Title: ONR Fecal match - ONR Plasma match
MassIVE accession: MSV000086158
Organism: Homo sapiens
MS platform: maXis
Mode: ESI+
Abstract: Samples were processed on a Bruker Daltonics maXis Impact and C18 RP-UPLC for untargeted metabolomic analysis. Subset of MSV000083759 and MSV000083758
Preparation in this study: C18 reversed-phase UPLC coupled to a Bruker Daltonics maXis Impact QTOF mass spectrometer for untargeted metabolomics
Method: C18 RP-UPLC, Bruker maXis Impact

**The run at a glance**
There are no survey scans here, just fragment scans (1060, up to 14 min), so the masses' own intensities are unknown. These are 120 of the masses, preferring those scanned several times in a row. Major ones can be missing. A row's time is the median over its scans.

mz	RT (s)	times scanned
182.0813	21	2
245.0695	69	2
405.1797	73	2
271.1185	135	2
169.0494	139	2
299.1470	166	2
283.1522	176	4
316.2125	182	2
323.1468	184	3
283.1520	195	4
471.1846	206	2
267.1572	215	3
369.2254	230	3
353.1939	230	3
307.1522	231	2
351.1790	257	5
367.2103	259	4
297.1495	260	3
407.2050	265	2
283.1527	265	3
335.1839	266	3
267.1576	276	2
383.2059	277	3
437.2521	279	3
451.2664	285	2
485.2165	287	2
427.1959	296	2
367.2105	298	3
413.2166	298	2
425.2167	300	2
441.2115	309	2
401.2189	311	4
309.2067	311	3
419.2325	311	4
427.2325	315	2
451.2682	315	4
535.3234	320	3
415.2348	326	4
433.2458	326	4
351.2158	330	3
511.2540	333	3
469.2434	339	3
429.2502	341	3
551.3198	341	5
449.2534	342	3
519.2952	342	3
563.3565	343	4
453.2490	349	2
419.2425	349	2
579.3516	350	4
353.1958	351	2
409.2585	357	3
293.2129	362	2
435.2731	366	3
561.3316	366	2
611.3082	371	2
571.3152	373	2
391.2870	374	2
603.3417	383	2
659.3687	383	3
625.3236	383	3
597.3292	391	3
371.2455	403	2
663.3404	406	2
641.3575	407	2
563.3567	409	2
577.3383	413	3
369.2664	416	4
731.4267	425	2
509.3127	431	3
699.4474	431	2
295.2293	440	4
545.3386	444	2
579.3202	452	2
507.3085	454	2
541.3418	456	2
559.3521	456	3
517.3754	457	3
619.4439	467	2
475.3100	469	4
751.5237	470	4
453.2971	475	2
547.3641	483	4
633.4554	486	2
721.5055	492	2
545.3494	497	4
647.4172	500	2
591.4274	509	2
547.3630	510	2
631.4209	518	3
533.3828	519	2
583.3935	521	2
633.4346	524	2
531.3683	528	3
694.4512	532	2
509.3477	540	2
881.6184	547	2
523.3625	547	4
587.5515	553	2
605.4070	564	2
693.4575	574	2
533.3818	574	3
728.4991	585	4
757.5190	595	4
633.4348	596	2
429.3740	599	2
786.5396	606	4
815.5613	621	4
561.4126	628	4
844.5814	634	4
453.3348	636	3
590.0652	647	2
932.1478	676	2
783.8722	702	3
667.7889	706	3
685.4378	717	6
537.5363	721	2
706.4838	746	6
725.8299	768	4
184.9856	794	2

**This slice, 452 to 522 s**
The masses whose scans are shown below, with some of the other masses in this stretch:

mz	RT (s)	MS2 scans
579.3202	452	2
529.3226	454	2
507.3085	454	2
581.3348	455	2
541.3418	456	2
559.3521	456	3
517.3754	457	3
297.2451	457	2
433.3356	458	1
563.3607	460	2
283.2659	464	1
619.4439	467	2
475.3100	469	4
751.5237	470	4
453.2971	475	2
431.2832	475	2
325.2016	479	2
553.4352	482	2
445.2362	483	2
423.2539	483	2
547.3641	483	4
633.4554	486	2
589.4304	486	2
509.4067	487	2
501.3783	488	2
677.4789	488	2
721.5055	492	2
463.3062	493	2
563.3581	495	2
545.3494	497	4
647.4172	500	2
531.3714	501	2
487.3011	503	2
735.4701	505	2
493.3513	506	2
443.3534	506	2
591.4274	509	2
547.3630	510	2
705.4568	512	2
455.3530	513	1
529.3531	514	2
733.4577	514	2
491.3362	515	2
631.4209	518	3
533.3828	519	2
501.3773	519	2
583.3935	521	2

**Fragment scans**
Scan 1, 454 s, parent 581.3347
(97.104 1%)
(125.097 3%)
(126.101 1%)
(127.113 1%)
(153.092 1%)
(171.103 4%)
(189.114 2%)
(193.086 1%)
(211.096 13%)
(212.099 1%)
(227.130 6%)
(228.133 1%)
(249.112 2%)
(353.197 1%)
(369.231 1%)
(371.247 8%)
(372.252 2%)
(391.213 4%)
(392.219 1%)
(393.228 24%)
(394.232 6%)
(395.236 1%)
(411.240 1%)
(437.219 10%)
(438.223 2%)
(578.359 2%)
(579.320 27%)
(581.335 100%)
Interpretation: Assigned ions: 437.219 C21H34NaO8+, 391.213 C20H32NaO6+, 371.247 C20H35O6+, 227.130 C12H19O4+, 171.103 C9H15O3+, 125.097 C8H13O+. Composition C29H50NaO10+; not identified further.

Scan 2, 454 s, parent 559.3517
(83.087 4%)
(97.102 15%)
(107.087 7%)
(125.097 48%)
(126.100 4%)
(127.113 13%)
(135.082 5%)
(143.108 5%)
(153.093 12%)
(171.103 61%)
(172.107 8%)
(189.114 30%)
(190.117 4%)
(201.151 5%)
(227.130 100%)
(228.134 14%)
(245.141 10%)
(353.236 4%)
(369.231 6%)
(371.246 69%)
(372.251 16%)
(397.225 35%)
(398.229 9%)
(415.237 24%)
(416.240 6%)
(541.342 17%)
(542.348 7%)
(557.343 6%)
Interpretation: Precursor loses H2O to 541.342. Fragment formulas: 371.246 C20H35O6+, 227.130 C12H19O4+, 171.103 C9H15O3+. Ion formula probably C29H51O10+.

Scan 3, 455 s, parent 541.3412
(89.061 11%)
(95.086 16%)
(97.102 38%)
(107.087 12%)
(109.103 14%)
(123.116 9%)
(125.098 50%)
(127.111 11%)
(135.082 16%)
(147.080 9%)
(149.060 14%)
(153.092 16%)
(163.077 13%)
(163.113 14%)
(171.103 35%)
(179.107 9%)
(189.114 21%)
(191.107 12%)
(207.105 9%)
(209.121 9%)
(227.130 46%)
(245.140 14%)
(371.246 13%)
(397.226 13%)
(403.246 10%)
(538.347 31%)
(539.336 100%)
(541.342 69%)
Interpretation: Composition C29H49O9+; not identified further. This ion alone may not settle the call.

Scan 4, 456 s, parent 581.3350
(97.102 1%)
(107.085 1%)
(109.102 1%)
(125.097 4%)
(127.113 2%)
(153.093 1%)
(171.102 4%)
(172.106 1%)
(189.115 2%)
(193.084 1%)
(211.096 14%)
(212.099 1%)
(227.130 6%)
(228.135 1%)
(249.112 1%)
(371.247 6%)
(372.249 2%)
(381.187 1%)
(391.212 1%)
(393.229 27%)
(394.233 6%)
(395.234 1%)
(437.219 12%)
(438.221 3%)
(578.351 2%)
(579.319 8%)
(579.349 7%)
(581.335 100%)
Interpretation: Ion formula probably C29H50NaO10+.

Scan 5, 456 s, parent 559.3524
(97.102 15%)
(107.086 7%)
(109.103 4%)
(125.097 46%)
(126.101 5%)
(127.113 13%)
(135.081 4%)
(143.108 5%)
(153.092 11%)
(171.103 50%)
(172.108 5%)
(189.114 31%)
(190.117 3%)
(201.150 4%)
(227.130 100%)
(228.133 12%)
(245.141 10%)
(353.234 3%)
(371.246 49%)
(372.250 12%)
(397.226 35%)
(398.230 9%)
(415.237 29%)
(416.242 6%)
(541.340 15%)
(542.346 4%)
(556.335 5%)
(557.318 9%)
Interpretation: Precursor loses H2O to 541.340. Assigned ions: 227.130 C12H19O4+, 171.103 C9H15O3+. Ion formula probably C29H51O10+.

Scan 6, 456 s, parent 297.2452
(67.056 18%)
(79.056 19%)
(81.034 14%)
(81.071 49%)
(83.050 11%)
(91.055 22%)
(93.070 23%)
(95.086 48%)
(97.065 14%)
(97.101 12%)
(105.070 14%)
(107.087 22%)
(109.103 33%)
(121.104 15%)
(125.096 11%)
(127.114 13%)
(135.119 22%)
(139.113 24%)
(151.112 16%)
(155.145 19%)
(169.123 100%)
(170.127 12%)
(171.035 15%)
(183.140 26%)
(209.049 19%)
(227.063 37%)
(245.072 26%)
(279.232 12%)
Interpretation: Precursor loses H2O to 279.232. Ion formula probably C18H33O3+. A better scan would help confirm this.

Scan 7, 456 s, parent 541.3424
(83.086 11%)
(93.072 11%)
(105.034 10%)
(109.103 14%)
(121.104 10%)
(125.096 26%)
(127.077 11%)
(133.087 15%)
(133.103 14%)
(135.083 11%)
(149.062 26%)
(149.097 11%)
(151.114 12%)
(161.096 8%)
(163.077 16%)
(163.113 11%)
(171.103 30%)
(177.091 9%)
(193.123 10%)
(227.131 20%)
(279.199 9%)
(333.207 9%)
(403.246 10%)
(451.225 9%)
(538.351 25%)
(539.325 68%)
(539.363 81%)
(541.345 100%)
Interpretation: Ion formula probably C29H49O9+. This ion alone may not settle the call.

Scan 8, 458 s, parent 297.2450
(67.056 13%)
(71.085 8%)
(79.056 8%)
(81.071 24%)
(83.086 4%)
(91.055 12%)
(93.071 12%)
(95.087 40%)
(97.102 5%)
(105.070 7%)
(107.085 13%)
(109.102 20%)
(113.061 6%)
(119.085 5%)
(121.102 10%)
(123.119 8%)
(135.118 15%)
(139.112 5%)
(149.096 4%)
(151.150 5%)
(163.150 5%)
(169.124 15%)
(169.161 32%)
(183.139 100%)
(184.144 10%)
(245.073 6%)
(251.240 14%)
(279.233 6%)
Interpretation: Precursor loses CH2O2 to 251.240. Likely formula C18H32O3 ([M+H]+, ion C18H33O3+).

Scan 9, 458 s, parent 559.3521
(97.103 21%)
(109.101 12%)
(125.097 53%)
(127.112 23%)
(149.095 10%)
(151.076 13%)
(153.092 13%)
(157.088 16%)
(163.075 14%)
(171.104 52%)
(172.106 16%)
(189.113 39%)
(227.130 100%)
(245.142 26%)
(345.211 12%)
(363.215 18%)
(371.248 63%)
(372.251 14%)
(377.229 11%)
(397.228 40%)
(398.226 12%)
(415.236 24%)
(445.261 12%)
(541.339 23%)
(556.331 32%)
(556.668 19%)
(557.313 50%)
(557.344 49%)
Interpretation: Precursor loses H2O to 541.339. Assigned product ions: 371.248 C20H35O6+, 227.130 C12H19O4+, 171.104 C9H15O3+, 125.097 C8H13O+. Ion formula probably C29H51O10+.

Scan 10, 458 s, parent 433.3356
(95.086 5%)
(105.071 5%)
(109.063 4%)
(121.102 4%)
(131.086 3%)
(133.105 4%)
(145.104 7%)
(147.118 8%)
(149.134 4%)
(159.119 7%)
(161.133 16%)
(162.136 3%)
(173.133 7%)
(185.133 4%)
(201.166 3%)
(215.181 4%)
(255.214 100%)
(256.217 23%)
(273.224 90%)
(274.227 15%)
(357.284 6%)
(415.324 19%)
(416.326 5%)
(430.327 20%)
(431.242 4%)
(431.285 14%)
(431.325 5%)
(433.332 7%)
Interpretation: Peaks explained: 273.224 C19H29O+, 255.214 C19H27+. Likely formula C27H44O4 ([M+H]+, ion C27H45O4+).

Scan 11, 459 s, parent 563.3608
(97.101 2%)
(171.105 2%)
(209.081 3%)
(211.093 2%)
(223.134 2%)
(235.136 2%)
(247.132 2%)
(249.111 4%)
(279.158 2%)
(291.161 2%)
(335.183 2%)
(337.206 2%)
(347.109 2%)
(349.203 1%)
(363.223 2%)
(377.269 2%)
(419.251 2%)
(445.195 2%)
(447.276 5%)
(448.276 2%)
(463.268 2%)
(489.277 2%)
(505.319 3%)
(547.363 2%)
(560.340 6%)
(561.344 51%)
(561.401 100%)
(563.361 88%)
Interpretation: Likely formula C30H52O8 ([M+Na]+, ion C30H52NaO8+).

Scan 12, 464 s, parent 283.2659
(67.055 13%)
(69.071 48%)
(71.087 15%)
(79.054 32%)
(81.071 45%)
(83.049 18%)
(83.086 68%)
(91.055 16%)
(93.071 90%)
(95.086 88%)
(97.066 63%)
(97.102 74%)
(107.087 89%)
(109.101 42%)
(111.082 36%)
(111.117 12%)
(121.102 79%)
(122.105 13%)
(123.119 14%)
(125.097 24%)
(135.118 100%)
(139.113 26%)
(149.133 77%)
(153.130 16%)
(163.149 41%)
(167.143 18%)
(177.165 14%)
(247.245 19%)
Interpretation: Precursor loses 2 H2O to 247.245. Likely formula C18H34O2 ([M+H]+, ion C18H35O2+). A better scan would help confirm this.

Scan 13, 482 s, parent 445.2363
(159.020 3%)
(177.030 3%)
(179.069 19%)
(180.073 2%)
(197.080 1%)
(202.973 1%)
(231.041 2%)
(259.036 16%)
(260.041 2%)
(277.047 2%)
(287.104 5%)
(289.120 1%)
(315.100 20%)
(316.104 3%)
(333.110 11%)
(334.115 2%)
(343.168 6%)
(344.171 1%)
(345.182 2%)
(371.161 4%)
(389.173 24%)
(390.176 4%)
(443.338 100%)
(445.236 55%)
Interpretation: Precursor loses C4H8 to 389.173. Ion formula probably C20H39NaO7P+. A better scan would help confirm this.

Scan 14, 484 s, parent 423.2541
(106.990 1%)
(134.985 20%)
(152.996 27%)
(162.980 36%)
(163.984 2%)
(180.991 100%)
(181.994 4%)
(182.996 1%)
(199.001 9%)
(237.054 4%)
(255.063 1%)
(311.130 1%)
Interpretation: Tentatively dibutyl 2-dibutoxyphosphorylbutanedioate, CCCCOC(=O)CC(C(=O)OCCCC)P(=O)(OCCCC)OCCCC (C20H39O7P, [M+H]+). A better scan would help confirm this.
Possible structures for C20H39O7P [M+H]+ (probability):
- dibutyl 2-dibutoxyphosphorylbutanedioate, CCCCOC(=O)CC(C(=O)OCCCC)P(=O)(OCCCC)OCCCC (0.55)
- none of these (0.45)

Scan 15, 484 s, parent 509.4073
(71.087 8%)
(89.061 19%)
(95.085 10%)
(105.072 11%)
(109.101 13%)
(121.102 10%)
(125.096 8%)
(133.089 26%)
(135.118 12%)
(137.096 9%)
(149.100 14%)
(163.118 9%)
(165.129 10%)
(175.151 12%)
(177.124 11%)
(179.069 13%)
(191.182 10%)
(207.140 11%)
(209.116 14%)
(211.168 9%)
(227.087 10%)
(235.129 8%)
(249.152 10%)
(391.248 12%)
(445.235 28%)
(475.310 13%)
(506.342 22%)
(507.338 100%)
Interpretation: Ion formula probably C27H57O8+. The call may need more than this one scan.

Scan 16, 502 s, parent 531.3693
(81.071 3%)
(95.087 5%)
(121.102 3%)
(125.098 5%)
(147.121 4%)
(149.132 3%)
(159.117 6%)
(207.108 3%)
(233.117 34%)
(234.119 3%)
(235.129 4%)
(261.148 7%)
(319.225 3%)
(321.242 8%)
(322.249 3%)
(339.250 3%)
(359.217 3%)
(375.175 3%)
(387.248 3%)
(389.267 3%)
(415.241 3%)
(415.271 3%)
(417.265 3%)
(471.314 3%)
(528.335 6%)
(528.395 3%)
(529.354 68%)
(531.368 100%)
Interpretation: Ion formula probably C30H52NaO6+. A better scan would help confirm this.

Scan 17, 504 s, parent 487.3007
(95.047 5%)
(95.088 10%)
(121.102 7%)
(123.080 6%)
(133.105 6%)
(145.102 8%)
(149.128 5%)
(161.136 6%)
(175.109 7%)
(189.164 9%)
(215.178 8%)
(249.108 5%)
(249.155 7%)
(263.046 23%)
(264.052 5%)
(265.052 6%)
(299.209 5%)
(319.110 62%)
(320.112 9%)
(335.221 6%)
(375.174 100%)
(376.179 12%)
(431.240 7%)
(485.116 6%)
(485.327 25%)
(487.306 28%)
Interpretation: Likely formula C29H43O4P ([M+H]+, ion C29H44O4P+).
Possible structures for C29H43O4P [M+H]+ (probability):
- CC(C)(C)c1cc2c(c(C(C)(C)C)c1)OP(=O)(O)Oc1c(cc(C(C)(C)C)cc1C(C)(C)C)C2 (0.53)
- CC(C)(C)c1ccc2c(C(C)(C)C)c1Cc1c(C(C)(C)C)ccc(c1C(C)(C)C)OP(=O)(O)O2 (0.04)
- COP1(=O)Oc2c(cc(C(C)(C)C)cc2C(C)(C)C)-c2cc(C(C)(C)C)cc(C(C)(C)C)c2O1 (0.04)
- CC(C)(C)c1cc2c(c(C(C)(C)C)c1)Cc1c(cc(C(C)(C)C)cc1C(C)(C)C)OP(=O)(O)O2 (0.04)
- none of these (0.35)

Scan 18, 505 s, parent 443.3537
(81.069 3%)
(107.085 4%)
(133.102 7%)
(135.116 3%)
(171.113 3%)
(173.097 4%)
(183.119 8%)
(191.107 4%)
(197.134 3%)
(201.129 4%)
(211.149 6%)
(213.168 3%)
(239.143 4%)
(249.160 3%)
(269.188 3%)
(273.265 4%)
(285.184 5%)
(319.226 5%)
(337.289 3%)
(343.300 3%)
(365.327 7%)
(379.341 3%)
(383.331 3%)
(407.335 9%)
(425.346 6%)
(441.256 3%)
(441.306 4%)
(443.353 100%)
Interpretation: Precursor loses H2O to 425.346, 2 H2O to 407.335, C2H4O2 to 383.331, CH2O2 + H2O to 379.341. Ion formula probably C29H47O3+.
Possible structures for C29H46O3 [M+H]+ (probability):
- 7-dehydroporiferasterol peroxide, CCC(C=CC(C)C1CCC2C1(C)CCC1C23C=CC2(CC(O)CCC12C)OO3)C(C)C (0.14)
- CCC(O)(CC)CCCC(C)C1=CCC2C3=CC=C4CC(O)CC(O)C4(C)C3CCC12C (0.04)
- none of these (0.82)

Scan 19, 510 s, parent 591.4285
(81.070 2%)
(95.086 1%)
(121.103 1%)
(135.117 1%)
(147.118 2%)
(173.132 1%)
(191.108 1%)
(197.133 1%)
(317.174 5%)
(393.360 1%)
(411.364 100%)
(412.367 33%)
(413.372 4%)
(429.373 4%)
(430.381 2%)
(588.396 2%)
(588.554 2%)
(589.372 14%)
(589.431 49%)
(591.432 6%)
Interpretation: Precursor loses C6H12O6 to 411.364. Likely formula C35H58O7 ([M+H]+, ion C35H59O7+). A better scan would help confirm this.
Possible structures for C35H58O7 [M+H]+ (probability):
- CCC(CCC(C)C1CCC2C3C(=O)C=C4CC(OC5OC(CO)C(O)C(O)C5O)CCC4(C)C3CCC12C)C(C)C (0.43)
- none of these (0.57)

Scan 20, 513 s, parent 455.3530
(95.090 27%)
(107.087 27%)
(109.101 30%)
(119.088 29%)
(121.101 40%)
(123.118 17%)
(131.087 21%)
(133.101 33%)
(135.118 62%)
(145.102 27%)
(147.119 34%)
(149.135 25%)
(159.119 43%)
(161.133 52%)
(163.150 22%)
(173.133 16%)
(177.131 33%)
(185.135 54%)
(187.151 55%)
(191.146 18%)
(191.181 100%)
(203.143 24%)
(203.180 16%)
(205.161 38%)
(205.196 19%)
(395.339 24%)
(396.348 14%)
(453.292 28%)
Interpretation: Assigned product ions: 191.181 C14H23+, 187.151 C14H19+, 135.118 C10H15+. Composition C30H47O3+; not identified further.

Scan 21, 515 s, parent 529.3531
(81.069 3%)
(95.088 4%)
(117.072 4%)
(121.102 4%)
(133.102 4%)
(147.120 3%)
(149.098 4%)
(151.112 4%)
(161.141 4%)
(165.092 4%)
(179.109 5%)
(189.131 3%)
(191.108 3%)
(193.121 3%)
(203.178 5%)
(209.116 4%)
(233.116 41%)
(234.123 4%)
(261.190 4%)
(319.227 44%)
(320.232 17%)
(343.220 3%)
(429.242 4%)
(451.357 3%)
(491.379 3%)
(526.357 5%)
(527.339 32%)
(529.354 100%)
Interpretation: Ion formula probably C30H50NaO6+. A better scan would help confirm this.

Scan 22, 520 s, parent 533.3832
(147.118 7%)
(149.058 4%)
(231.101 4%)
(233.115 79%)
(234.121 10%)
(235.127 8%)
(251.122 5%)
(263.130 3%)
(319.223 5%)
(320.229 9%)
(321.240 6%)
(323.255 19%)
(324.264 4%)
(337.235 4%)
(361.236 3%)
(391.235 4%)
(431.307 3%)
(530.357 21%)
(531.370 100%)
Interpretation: Ion formula probably C30H54NaO6+.

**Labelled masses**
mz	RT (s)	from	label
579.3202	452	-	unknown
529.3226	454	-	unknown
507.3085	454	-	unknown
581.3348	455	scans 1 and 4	C29H50NaO10+
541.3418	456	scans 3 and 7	probably C29H49O9+
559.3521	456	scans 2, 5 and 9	tentatively C29H51O10+
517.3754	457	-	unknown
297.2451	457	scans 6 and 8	probably C18H32O3 [M+H]+
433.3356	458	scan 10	probably C27H44O4 [M+H]+
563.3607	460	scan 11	probably C30H52O8 [M+Na]+
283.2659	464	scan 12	probably C18H34O2 [M+H]+
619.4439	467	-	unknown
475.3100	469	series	likely an ethoxylated polymer, one of a series with steps of C2H4O
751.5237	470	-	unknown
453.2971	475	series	likely an ethoxylated polymer, one of a series with steps of C2H4O
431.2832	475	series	likely an ethoxylated polymer, one of a series with steps of C2H4O
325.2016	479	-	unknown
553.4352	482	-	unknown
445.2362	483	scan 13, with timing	probably [M+Na]+ of the molecule that gives 423.2539 (tentatively dibutyl 2-dibutoxyphosphorylbutanedioate), usually a lab contaminant
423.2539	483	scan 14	tentatively dibutyl 2-dibutoxyphosphorylbutanedioate, C20H39O7P [M+H]+, usually a lab contaminant
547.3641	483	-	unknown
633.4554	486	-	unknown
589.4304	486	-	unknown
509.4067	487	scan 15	tentatively C27H57O8+
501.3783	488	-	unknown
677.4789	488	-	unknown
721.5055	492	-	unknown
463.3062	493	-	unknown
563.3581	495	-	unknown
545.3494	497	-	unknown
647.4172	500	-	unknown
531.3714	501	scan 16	tentatively C30H52NaO6+
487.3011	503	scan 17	probably C29H43O4P [M+H]+
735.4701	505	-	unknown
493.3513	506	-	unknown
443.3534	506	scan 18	tentatively C29H47O3+
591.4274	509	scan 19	probably C35H58O7 [M+H]+
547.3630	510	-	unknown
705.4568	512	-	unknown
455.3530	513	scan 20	C30H47O3+
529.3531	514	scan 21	tentatively C30H50NaO6+
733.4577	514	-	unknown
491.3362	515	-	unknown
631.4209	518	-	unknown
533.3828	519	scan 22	tentatively C30H54NaO6+
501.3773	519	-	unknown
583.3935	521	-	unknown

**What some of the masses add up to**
- At 483 s, 2 masses probably come from one molecule, tentatively dibutyl 2-dibutoxyphosphorylbutanedioate (C20H39O7P), usually a lab contaminant: 423.2539 [M+H]+ and 445.2362 [M+Na]+.